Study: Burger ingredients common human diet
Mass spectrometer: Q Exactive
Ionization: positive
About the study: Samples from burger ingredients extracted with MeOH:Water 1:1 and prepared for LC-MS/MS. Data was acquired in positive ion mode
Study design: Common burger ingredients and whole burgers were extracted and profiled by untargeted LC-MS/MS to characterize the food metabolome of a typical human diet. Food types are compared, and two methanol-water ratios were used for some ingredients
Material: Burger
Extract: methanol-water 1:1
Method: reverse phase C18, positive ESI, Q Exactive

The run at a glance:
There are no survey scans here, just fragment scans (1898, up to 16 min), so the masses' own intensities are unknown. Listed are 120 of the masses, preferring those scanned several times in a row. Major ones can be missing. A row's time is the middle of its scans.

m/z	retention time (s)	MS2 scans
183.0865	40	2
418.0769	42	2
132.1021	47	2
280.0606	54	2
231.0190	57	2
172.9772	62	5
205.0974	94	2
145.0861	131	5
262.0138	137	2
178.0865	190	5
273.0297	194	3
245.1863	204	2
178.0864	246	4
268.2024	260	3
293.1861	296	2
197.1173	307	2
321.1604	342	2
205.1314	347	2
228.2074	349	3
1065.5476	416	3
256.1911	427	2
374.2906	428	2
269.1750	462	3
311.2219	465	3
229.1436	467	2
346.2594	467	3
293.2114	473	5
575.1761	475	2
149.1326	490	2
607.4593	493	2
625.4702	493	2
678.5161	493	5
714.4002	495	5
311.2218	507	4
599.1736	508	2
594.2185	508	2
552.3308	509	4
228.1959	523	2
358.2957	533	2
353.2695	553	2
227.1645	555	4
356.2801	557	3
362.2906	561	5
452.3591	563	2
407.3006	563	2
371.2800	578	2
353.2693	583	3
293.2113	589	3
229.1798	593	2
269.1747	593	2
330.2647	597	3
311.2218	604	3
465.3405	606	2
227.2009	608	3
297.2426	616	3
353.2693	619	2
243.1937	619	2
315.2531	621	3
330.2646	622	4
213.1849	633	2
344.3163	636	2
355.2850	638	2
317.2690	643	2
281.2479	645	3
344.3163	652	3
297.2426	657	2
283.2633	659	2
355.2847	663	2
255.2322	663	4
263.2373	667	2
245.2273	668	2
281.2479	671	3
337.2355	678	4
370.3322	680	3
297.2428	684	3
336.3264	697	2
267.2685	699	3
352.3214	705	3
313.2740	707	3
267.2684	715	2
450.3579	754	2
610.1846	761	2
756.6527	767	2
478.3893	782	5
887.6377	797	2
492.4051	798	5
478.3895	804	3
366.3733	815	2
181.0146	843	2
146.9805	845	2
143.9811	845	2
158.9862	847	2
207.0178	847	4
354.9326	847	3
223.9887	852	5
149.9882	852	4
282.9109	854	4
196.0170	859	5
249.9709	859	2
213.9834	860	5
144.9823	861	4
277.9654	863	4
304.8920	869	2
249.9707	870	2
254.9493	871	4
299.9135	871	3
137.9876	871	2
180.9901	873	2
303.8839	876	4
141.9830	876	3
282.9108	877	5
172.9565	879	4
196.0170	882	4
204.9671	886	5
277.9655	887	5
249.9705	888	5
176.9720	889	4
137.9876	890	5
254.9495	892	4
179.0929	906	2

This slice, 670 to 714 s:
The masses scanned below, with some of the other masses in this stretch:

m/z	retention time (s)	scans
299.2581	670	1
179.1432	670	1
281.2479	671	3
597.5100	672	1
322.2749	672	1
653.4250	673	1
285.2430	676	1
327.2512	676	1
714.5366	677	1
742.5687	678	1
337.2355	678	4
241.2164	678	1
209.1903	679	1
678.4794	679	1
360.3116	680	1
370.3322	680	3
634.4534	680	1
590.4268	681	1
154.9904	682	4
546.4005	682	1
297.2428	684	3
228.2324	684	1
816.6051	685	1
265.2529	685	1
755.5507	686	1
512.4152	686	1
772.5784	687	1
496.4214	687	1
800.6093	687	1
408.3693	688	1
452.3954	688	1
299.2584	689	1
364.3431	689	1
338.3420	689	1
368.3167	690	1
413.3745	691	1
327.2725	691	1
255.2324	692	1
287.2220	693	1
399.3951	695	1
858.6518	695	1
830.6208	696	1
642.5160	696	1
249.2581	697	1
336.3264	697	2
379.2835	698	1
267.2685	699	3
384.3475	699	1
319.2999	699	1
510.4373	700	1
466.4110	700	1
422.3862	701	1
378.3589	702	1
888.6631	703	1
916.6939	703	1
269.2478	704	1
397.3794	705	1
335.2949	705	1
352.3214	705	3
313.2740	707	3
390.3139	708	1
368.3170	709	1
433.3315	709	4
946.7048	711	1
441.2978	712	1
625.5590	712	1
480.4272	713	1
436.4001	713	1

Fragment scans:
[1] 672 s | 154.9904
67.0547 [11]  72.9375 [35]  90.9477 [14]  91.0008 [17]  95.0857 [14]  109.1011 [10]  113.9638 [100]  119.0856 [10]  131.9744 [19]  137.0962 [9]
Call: Reads as iron adduct ion (FeC4H7N2O+). Estimated probability 0.86.

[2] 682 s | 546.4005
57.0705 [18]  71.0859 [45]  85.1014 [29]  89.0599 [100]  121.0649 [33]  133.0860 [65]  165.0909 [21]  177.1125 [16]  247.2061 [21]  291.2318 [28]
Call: [M+NH4]+ of C29H52O8; best candidate, uncertain: CCCCCCCCCc1ccc(OCCOCCOCCOCCOCCOCCOCCO)cc1. Estimated probability 0.55.
Chance of each structure for C29H52O8 [M+NH4]+: CCCCCCCCCc1ccc(OCCOCCOCCOCCOCCOCCOCCO)cc1 (0.55); CCCCCCC(C)(C)c1ccc(OCCOCCOCCOCCOCCOCCOCCO)cc1 (0.09); CCC(C)CCC(CC)c1ccc(OCCOCCOCCOCCOCCOCCOCCO)cc1 (0.04); other (0.32)
Peak formulas, by exact mass: 291.2318 = C19H31O2+; 247.2061 = C17H27O+; 165.0909 = C10H13O2+; 121.0649 = C8H9O+; 85.1014 = C6H13+; 71.0859 = C5H11+; 57.0705 = C4H9+

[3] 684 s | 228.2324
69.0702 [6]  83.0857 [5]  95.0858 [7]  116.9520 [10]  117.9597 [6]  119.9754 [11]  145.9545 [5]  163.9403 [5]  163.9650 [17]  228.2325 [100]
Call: Ion formula C14H30NO+; adduct and structure open.

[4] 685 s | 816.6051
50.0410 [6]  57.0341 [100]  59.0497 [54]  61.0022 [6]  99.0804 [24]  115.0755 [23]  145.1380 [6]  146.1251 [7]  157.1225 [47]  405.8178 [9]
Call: Tentative composition C41H86NO14+. Estimated probability 0.66.
Peak formulas, by exact mass: 157.1225 = C9H17O2+; 115.0755 = C6H11O2+; 99.0804 = C6H11O+; 59.0497 = C3H7O+; 57.0341 = C3H5O+

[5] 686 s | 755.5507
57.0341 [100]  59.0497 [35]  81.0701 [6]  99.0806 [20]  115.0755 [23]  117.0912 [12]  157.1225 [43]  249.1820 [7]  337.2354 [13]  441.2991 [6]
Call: Tentative composition C39H79O13+. Another ion of the same compound would help confirm this. Estimated probability 0.71.
Peak formulas, by exact mass: 157.1225 = C9H17O2+; 117.0912 = C6H13O2+; 115.0755 = C6H11O2+; 99.0806 = C6H11O+; 81.0701 = C6H9+; 59.0497 = C3H7O+; 57.0341 = C3H5O+

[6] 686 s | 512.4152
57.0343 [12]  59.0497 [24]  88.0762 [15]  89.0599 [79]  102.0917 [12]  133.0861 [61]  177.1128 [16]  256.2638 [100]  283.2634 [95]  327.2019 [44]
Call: Tentative composition C26H58NO8+. Estimated probability 0.89. Class: Organooxygen compounds.
Peak formulas, by exact mass: 327.2019 = C14H31O8+ (C12H27N lost); 256.2638 = C16H34NO+; 177.1128 = C8H17O4+; 133.0861 = C6H13O3+; 89.0599 = C4H9O2+; 59.0497 = C3H7O+; 57.0343 = C3H5O+

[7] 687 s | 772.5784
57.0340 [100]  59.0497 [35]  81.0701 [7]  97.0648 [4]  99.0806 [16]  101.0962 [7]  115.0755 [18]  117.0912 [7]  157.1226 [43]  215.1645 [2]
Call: Ion C39H82NO13+, likely [M+NH4]+ of C39H78O13; structure open. Estimated probability 0.82.
Chance of each structure for C39H78O13 [M+NH4]+: C=CCOCC(C)OCC(C)OCC(C)OCC(C)OCC(C)OCC(C)OCC(C)OCC(C)OCC(C)OCC(C)OCC(C)OCC(C)O (in silico) (0.13); C=CCOC(C)COC(C)COC(C)COC(C)COC(C)COC(C)COC(C)COC(C)COC(C)COC(C)COC(C)COC(C)CO (in silico) (0.06); other (0.81)
Peak formulas, by exact mass: 157.1226 = C9H17O2+; 117.0912 = C6H13O2+; 115.0755 = C6H11O2+; 101.0962 = C6H13O+; 99.0806 = C6H11O+; 97.0648 = C6H9O+; 81.0701 = C6H9+; 59.0497 = C3H7O+; 57.0340 = C3H5O+

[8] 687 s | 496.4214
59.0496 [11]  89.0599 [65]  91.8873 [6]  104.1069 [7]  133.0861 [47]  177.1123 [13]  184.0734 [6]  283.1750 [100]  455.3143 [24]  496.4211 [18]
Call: Ion C26H58NO7+, likely [M+NH4]+ of C26H54O7; structure open. Estimated probability 0.88.
Peak formulas, by exact mass: 496.4211 = precursor; 283.1750 = C12H27O7+; 59.0496 = C3H7O+

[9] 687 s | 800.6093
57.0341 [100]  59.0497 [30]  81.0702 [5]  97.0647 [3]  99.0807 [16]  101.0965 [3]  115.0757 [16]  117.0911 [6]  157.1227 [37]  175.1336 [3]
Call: Tentative composition C41H86NO13+. Estimated probability 0.72.
Peak formulas, by exact mass: 157.1227 = C9H17O2+; 117.0911 = C6H13O2+; 115.0757 = C6H11O2+; 99.0807 = C6H11O+; 81.0702 = C6H9+; 59.0497 = C3H7O+; 57.0341 = C3H5O+

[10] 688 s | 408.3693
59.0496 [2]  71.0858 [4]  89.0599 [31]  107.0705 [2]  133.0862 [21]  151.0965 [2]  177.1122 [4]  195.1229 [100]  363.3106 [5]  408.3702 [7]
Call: Ion C22H50NO5+, likely [M+NH4]+ of C22H46O5; structure open. Estimated probability 0.84. Class: Organooxygen compounds.
Chance of each structure for C22H46O5 [M+NH4]+: 2-[2-[2-(2-tetradecoxyethoxy)ethoxy]ethoxy]ethanol, CCCCCCCCCCCCCCOCCOCCOCCOCCO (0.30); CCCCCCCCCCCCC(C)OCCOCCOCCOCCO (in silico) (0.03); other (0.67)
Peak formulas, by exact mass: 408.3702 = precursor; 363.3106 = C20H43O5+ (C2H7N lost); 195.1229 = C8H19O5+; 71.0858 = C5H11+

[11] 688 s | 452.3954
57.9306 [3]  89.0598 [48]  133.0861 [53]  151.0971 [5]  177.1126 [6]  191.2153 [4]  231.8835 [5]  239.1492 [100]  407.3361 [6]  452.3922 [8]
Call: [M+NH4]+ of C24H50O6; probably CCCCCCCCCCCCCCOCCOCCOCCOCCOCCO or a near isomer. Estimated probability 0.74. Class: Organooxygen compounds.
Peak formulas, by exact mass: 452.3922 = precursor; 407.3361 = C22H47O6+ (C2H7N lost); 239.1492 = C10H23O6+; 151.0971 = C6H15O4+

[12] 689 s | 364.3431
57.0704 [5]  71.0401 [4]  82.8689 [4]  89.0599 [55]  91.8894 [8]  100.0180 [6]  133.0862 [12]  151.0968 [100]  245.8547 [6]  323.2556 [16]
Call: Ion C20H46NO4+, likely [M+NH4]+ of C20H42O4; structure open. Estimated probability 0.77. Class: Organooxygen compounds.
Chance of each structure for C20H42O4 [M+NH4]+: 2-[2-(2-tetradecoxyethoxy)ethoxy]ethanol, CCCCCCCCCCCCCCOCCOCCOCCO (0.51); 2-[2-(2-tetradecan-2-yloxyethoxy)ethoxy]ethanol, CCCCCCCCCCCCC(C)OCCOCCOCCO (0.05); other (0.44)
Peak formulas, by exact mass: 151.0968 = C6H15O4+; 57.0704 = C4H9+

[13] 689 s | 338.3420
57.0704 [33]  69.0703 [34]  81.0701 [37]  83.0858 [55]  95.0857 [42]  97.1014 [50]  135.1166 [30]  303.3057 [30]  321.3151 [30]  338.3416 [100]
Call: Ion C22H44NO+, likely [M+H]+ of C22H43NO; structure open. Estimated probability 0.94.
Peak formulas, by exact mass: 338.3416 = precursor; 321.3151 = C22H41O+ (NH3 lost); 303.3057 = C22H39+ (H2O + NH3 lost); 135.1166 = C10H15+; 97.1014 = C7H13+; 95.0857 = C7H11+; 83.0858 = C6H11+; 81.0701 = C6H9+; 69.0703 = C5H9+; 57.0704 = C4H9+

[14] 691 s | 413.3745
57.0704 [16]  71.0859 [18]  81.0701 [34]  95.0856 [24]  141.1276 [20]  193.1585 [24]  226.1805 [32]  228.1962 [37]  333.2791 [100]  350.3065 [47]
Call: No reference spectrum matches. Tentative formulas, best first: C24H49N2O3+, score 0.61. If right, neutral C24H48N2O3, [M+H]+. Assuming C24H49N2O3+: assigned ions: 350.3065 C22H40NO2+, 228.1962 C13H26NO2+, 226.1805 C13H24NO2+, 193.1585 C13H21O+, 141.1276 C9H17O+, 95.0856 C7H11+, 81.0701 C6H9+, 71.0859 C5H11+, 57.0704 C4H9+.

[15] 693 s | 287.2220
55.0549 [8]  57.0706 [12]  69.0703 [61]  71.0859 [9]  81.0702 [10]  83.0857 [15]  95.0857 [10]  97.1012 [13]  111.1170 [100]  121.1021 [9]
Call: Likely 2,2,4-Trimethyl-1,3-pentadienol diisobutyrate, CC(C)C(=O)OCC(C)(C)C(OC(=O)C(C)C)C(C)C (C16H30O4, [M+H]+). Estimated probability 0.89. Class: Carboxylic acids and derivatives.
Chance of each structure for C16H30O4 [M+H]+: 2,2,4-Trimethyl-1,3-pentadienol diisobutyrate, CC(C)C(=O)OCC(C)(C)C(OC(=O)C(C)C)C(C)C (0.89); other (0.11)
Peak formulas, by exact mass: 121.1021 = C9H13+; 111.1170 = C8H15+ (C8H16O4 lost); 97.1012 = C7H13+ (C9H18O4 lost); 95.0857 = C7H11+ (C9H20O4 lost); 83.0857 = C6H11+; 81.0702 = C6H9+; 71.0859 = C5H11+; 69.0703 = C5H9+; 57.0706 = C4H9+; 55.0549 = C4H7+

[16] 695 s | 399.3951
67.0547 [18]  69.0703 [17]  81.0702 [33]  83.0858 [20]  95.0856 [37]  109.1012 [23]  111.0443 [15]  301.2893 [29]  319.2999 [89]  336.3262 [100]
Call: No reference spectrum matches. Tentative formulas, best first: C24H51N2O2+, score 0.47. Fragments with one fitting formula: 111.0443 C6H7O2+, 109.1012 C8H13+, 95.0856 C7H11+, 83.0858 C6H11+, 81.0702 C6H9+, 69.0703 C5H9+, 67.0547 C5H7+.

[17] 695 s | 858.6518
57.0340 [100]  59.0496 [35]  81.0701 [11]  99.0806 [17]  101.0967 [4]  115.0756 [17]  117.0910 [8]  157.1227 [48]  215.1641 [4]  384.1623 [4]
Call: Tentative composition C44H92NO14+. Estimated probability 0.65.
Chance of each structure for C44H88O14 [M+NH4]+: C=CCOC(C)COC(C)COC(C)COC(C)COC(C)COC(C)COC(C)COC(C)COC(C)COC(C)COC(C)COC(C)COC(C)COCC (in silico) (0.16); other (0.84)
Peak formulas, by exact mass: 215.1641 = C12H23O3+; 157.1227 = C9H17O2+; 117.0910 = C6H13O2+; 115.0756 = C6H11O2+; 101.0967 = C6H13O+; 99.0806 = C6H11O+; 81.0701 = C6H9+; 59.0496 = C3H7O+; 57.0340 = C3H5O+

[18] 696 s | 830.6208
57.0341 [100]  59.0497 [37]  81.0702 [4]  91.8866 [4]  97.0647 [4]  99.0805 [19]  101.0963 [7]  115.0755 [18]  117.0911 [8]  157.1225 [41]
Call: Tentative composition C42H88NO14+. Estimated probability 0.56.
Chance of each structure for C42H84O14 [M+NH4]+: C=CCOCC(C)OCC(C)OCC(C)OCC(C)OCC(C)OCC(C)OCC(C)OCC(C)OCC(C)OCC(C)OCC(C)OCC(C)OCC(C)O (in silico) (0.08); C=CCOC(C)COC(C)COC(C)COC(C)COC(C)COC(C)COC(C)COC(C)COC(C)COC(C)COC(C)COC(C)COC(C)CO (in silico) (0.05); other (0.87)
Peak formulas, by exact mass: 157.1225 = C9H17O2+; 117.0911 = C6H13O2+; 115.0755 = C6H11O2+; 101.0963 = C6H13O+; 99.0805 = C6H11O+; 97.0647 = C6H9O+; 81.0702 = C6H9+; 59.0497 = C3H7O+; 57.0341 = C3H5O+

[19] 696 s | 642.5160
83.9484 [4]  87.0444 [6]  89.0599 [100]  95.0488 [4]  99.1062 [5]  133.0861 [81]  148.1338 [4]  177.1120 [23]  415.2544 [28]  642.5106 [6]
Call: Ion C33H72NO10+, likely [M+NH4]+ of C33H68O10; structure open. Estimated probability 0.87.
Chance of each structure for C33H68O10 [M+NH4]+: CCCCCCCCCCCCCCCOCCOCCOCCOCCOCCOCCOCCOCCOCCO (0.46); CCCCCCCCCCCCCC(C)OCCOCCOCCOCCOCCOCCOCCOCCOCCO (in silico) (0.03); other (0.51)
Peak formulas, by exact mass: 642.5106 = precursor; 415.2544 = C18H39O10+; 177.1120 = C8H17O4+; 133.0861 = C6H13O3+; 95.0488 = C6H7O+; 89.0599 = C4H9O2+; 87.0444 = C4H7O2+

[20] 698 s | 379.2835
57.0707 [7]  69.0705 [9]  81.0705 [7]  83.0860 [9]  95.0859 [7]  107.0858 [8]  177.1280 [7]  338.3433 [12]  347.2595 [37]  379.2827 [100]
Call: Tentative composition C23H39O4+. This scan alone may not settle the call. Estimated probability 0.75.
Peak formulas, by exact mass: 379.2827 = precursor; 347.2595 = C22H35O3+ (CH4O lost); 177.1280 = C12H17O+; 107.0858 = C8H11+; 95.0859 = C7H11+; 83.0860 = C6H11+; 81.0705 = C6H9+; 69.0705 = C5H9+; 57.0707 = C4H9+

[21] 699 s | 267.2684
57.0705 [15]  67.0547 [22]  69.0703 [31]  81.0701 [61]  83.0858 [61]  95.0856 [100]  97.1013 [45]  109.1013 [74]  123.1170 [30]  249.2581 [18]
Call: Tentatively the lipid FOH 18:2 (C18H34O, [M+H]+). Estimated probability 0.53.
Peak formulas, by exact mass: 249.2581 = C18H33+ (H2O lost); 123.1170 = C9H15+ (C9H20O lost); 109.1013 = C8H13+ (C10H22O lost); 97.1013 = C7H13+ (C11H22O lost); 95.0856 = C7H11+ (C11H24O lost); 83.0858 = C6H11+ (C12H24O lost); 81.0701 = C6H9+ (C12H26O lost); 69.0703 = C5H9+ (C13H26O lost); 67.0547 = C5H7+; 57.0705 = C4H9+

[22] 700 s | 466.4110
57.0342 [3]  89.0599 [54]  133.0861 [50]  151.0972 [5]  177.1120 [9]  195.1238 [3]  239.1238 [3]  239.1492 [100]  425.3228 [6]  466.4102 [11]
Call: Ion C25H56NO6+, likely [M+NH4]+ of C25H52O6; structure open. Estimated probability 0.88.
Chance of each structure for C25H52O6 [M+NH4]+: CCCCCCCCCCCCCCCOCCOCCOCCOCCOCCO (0.29); CCCCCCCCCCCCCC(C)OCCOCCOCCOCCOCCO (in silico) (0.06); other (0.65)
Peak formulas, by exact mass: 466.4102 = precursor; 239.1492 = C10H23O6+; 151.0972 = C6H15O4+

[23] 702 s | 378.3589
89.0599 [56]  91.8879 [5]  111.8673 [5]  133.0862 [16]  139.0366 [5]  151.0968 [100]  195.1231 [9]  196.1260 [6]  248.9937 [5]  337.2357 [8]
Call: Tentative composition C21H48NO4+. Estimated probability 0.62.
Chance of each structure for C21H44O4 [M+NH4]+: 2-[2-(2-pentadecoxyethoxy)ethoxy]ethanol, CCCCCCCCCCCCCCCOCCOCCOCCO (0.47); other (0.53)
Peak formulas, by exact mass: 151.0968 = C6H15O4+

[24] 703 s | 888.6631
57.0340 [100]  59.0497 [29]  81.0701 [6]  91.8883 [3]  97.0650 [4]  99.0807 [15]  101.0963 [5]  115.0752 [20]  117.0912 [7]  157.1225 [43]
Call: Tentative composition C45H94NO15+. Estimated probability 0.55.
Chance of each structure for C45H90O15 [M+NH4]+: C=CCOC(C)COC(C)COC(C)COC(C)COC(C)COC(C)COC(C)COC(C)COC(C)COC(C)COC(C)COC(C)COC(C)COC(C)CO (in silico) (0.10); other (0.90)
Peak formulas, by exact mass: 157.1225 = C9H17O2+; 117.0912 = C6H13O2+; 115.0752 = C6H11O2+; 101.0963 = C6H13O+; 99.0807 = C6H11O+; 81.0701 = C6H9+; 59.0497 = C3H7O+; 57.0340 = C3H5O+

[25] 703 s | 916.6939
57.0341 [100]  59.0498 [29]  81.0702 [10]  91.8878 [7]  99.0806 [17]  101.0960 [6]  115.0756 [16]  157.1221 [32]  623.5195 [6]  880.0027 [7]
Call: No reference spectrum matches. No formula scored well. Fragments with one fitting formula: 115.0756 C6H11O2+, 101.0960 C6H13O+, 99.0806 C6H11O+, 81.0702 C6H9+, 59.0498 C3H7O+, 57.0341 C3H5O+.

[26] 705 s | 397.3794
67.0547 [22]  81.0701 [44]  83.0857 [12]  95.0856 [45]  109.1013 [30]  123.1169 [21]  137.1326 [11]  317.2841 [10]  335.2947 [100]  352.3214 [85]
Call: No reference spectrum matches. Tentative formulas, best first: C24H49N2O2+, score 0.39. Precursor loses C2H7N to 352.3214. Fragments with one fitting formula: 137.1326 C10H17+, 123.1169 C9H15+, 109.1013 C8H13+, 95.0856 C7H11+, 83.0857 C6H11+, 81.0701 C6H9+, 67.0547 C5H7+.

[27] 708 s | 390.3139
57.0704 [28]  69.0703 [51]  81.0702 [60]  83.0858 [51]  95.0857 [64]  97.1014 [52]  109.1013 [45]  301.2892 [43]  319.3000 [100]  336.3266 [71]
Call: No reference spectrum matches. No formula scored well. Fragments with one fitting formula: 109.1013 C8H13+, 97.1014 C7H13+, 95.0857 C7H11+, 83.0858 C6H11+, 81.0702 C6H9+, 69.0703 C5H9+, 57.0704 C4H9+.

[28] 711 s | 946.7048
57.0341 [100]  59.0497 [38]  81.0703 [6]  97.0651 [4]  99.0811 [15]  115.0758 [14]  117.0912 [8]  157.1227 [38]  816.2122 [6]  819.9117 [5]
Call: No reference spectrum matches. No formula scored well. Fragments with one fitting formula: 157.1227 C9H17O2+, 117.0912 C6H13O2+, 115.0758 C6H11O2+, 99.0811 C6H11O+, 81.0703 C6H9+, 59.0497 C3H7O+, 57.0341 C3H5O+.

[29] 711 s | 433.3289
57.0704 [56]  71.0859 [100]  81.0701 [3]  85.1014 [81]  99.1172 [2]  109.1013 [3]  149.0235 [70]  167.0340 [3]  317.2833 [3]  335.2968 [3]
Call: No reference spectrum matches. Tentative formulas, best first: C25H46NaO4+, score 0.17. Fragments with one fitting formula: 85.1014 C6H13+, 71.0859 C5H11+, 57.0704 C4H9+.

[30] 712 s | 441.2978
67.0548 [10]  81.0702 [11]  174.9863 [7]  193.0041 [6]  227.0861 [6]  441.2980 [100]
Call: Tentatively Diisononyl phthalate, CC(C)CCCCCCOC(=O)c1ccccc1C(=O)OCCCCCCC(C)C or a related isomer (C26H42O4, [M+Na]+). Estimated probability 0.54. Class: Benzene and substituted derivatives. Another ion of the same compound would help confirm this.
Peak formulas, by exact mass: 441.2980 = precursor; 81.0702 = C6H9+; 67.0548 = C5H7+

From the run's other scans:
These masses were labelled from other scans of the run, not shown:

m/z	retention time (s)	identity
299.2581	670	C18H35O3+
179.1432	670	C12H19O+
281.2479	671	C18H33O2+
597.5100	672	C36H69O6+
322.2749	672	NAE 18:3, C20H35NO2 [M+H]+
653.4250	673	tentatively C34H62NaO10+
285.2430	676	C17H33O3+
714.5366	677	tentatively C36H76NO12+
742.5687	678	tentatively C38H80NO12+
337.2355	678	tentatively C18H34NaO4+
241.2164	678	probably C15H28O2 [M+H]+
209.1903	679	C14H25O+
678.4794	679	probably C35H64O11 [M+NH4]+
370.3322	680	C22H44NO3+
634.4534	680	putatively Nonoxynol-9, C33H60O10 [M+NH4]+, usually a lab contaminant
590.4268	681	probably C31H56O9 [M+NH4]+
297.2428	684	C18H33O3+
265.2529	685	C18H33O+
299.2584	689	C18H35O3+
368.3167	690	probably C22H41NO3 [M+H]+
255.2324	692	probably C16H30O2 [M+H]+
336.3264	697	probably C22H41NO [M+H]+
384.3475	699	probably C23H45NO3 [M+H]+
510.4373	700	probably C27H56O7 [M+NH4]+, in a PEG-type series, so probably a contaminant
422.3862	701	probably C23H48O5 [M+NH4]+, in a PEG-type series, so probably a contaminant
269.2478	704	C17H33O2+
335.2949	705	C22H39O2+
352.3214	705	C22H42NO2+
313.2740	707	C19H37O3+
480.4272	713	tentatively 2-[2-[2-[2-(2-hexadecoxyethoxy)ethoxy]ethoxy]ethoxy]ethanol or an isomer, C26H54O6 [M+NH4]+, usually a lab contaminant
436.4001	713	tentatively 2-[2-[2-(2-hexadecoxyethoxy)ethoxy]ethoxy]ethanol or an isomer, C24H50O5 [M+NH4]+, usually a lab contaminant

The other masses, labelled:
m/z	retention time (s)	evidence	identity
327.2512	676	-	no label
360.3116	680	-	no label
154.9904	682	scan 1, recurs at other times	probably an iron adduct ion (perhaps background, or a peak's tail)
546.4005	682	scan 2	tentatively CCCCCCCCCc1ccc(OCCOCCOCCOCCOCCOCCOCCO)cc1, C29H52O8 [M+NH4]+, usually a lab contaminant
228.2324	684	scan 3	probably C14H30NO+
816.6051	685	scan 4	tentatively C41H86NO14+
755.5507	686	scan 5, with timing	probably [M+H]+ of the molecule that gives 772.5784 (C39H78O13)
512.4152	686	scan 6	tentatively C26H58NO8+
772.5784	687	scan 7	probably C39H78O13 [M+NH4]+
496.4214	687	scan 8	probably C26H54O7 [M+NH4]+
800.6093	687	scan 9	tentatively C41H86NO13+
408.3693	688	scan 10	probably C22H46O5 [M+NH4]+
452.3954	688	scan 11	likely CCCCCCCCCCCCCCOCCOCCOCCOCCOCCO or an isomer, C24H50O6 [M+NH4]+, usually a lab contaminant
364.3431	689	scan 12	probably C20H42O4 [M+NH4]+
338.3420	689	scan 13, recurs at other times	probably C22H43NO [M+H]+ (perhaps background, or a peak's tail)
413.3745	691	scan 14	no label
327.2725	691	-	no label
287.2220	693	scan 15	likely 2,2,4-Trimethyl-1,3-pentadienol diisobutyrate, C16H30O4 [M+H]+, usually a lab contaminant
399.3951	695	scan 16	no label
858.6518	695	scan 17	tentatively C44H92NO14+
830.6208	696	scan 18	tentatively C42H88NO14+
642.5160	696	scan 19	probably C33H68O10 [M+NH4]+, in a PEG-type series, so probably a contaminant
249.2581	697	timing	probably [M+H-H2O]+ of the molecule that gives 267.2685 (tentatively FOH 18:2)
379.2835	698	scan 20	tentatively C23H39O4+
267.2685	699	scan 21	tentatively FOH 18:2, C18H34O [M+H]+
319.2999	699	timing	probably [M+H-NH3]+ of the molecule that gives 336.3264 (C22H41NO)
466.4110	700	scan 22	probably C25H52O6 [M+NH4]+, in a PEG-type series, so probably a contaminant
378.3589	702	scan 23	tentatively C21H48NO4+, in a PEG-type series, so probably a contaminant
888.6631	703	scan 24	tentatively C45H94NO15+
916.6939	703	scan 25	no label
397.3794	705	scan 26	no label
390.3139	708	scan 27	no label
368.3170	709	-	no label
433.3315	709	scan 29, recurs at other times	no label (perhaps background, or a peak's tail)
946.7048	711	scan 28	no label
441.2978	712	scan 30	tentatively Diisononyl phthalate or an isomer, C26H42O4 [M+Na]+, usually a lab contaminant
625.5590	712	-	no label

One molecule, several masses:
- At 687 s, 2 masses probably come from one molecule, C39H78O13: 772.5784 [M+NH4]+ and 755.5507 [M+H]+.
- At 697 s, 2 masses probably come from one molecule, C22H41NO: 336.3264 [M+H]+ and 319.2999 [M+H-NH3]+.
- At 699 s, 2 masses probably come from one molecule, tentatively FOH 18:2 (C18H34O): 267.2685 [M+H]+ and 249.2581 [M+H-H2O]+.